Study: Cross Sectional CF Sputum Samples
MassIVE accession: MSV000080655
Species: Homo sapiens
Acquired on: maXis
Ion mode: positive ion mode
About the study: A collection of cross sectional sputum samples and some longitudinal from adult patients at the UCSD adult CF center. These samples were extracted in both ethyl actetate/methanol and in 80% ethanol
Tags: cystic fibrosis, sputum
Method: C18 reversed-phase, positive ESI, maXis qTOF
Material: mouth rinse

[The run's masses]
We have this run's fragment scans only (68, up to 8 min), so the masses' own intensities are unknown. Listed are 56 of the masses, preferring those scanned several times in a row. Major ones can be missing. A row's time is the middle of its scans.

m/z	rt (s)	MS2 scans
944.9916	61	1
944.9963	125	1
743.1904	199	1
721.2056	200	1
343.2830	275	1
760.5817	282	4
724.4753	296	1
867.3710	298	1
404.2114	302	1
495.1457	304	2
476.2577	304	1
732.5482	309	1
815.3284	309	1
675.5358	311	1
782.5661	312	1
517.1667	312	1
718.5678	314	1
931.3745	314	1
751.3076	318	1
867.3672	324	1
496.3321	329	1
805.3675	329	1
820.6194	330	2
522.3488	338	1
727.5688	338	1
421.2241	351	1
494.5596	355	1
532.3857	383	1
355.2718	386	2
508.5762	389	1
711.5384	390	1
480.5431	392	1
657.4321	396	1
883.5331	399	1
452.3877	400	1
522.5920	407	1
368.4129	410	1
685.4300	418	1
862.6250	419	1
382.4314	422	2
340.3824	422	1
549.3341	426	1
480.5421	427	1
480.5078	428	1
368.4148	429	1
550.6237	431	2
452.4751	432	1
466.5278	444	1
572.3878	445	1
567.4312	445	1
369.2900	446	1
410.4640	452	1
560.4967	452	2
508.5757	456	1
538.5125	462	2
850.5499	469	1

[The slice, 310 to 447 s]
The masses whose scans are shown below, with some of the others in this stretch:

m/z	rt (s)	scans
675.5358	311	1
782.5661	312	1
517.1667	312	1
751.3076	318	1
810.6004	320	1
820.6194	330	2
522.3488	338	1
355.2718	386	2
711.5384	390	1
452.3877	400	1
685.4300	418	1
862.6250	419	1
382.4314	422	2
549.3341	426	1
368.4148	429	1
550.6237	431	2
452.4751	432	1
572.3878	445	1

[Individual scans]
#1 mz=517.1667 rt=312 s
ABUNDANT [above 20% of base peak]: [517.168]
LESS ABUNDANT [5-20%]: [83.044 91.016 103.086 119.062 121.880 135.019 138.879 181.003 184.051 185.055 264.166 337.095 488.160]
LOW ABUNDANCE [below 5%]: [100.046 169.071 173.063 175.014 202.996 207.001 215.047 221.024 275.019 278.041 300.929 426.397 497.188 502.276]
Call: Fragments with one fitting formula: 103.086 C4H11N2O+.

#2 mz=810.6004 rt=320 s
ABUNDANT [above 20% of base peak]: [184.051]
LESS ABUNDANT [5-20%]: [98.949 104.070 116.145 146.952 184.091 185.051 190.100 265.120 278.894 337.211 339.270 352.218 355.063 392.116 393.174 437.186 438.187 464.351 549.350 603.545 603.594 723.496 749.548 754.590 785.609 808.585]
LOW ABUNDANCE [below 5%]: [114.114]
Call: Best ion formula, uncertain: C46H85NO8P+. Estimated probability 0.79.
Peak formulas, by exact mass: 104.070 C4H10NO2+ | 265.120 C11H22O5P+ | 339.270 C24H35O+ | 464.351 C24H51NO5P+ | 603.545 C36H76O4P+ | 723.496 C41H72O8P+ (C5H13N lost) | 749.548 C44H78O7P+ (C2H7NO lost)

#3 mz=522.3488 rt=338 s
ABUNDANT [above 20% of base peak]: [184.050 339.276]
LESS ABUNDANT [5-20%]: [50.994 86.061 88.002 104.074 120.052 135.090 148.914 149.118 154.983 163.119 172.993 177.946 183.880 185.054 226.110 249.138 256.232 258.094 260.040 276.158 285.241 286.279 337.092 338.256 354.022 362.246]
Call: Fragments with one fitting formula: 149.118 C7H17O3+, 86.061 C4H8NO+.

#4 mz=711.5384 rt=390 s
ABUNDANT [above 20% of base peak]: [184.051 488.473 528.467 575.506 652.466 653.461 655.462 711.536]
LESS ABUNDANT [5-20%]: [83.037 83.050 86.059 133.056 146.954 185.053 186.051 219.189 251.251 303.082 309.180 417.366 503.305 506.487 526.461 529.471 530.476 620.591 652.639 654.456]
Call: Neutral losses: C3H9N to 652.466. Fragments with one fitting formula: 83.050 C5H7O+.

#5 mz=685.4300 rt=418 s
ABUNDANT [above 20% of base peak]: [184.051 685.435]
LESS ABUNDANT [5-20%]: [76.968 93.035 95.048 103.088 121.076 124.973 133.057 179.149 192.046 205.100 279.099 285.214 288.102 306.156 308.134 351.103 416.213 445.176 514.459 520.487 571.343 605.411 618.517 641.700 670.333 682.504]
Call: Best ion formula, uncertain: C42H63NaO4P+. This ion alone may not settle the call.

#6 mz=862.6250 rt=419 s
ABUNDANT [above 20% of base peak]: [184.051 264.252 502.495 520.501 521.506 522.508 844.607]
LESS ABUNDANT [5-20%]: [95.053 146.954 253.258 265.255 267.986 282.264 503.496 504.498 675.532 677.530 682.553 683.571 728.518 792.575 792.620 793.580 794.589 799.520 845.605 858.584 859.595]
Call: The ion is C46H88NO13+. This scan alone may not settle the call.

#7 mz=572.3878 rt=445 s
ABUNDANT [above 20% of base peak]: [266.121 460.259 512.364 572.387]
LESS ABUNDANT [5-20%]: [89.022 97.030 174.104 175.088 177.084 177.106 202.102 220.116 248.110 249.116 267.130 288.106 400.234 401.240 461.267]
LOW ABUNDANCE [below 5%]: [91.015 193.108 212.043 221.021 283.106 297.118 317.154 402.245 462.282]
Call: Neutral losses: C2H4O2 to 512.364. Fragments with one fitting formula: 89.022 C3H5O3+.

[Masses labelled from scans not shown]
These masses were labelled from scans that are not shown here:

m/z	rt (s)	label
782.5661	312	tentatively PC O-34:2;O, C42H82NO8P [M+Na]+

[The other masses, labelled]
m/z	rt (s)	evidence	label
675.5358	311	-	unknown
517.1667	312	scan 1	unknown
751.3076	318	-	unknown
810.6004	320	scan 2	tentatively C46H85NO8P+
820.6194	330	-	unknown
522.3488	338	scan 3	unknown
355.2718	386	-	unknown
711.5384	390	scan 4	unknown
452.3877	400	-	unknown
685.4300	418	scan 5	tentatively C42H63NaO4P+
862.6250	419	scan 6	probably C46H88NO13+
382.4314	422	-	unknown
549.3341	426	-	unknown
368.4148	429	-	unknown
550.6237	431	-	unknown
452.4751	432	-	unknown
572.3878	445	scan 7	unknown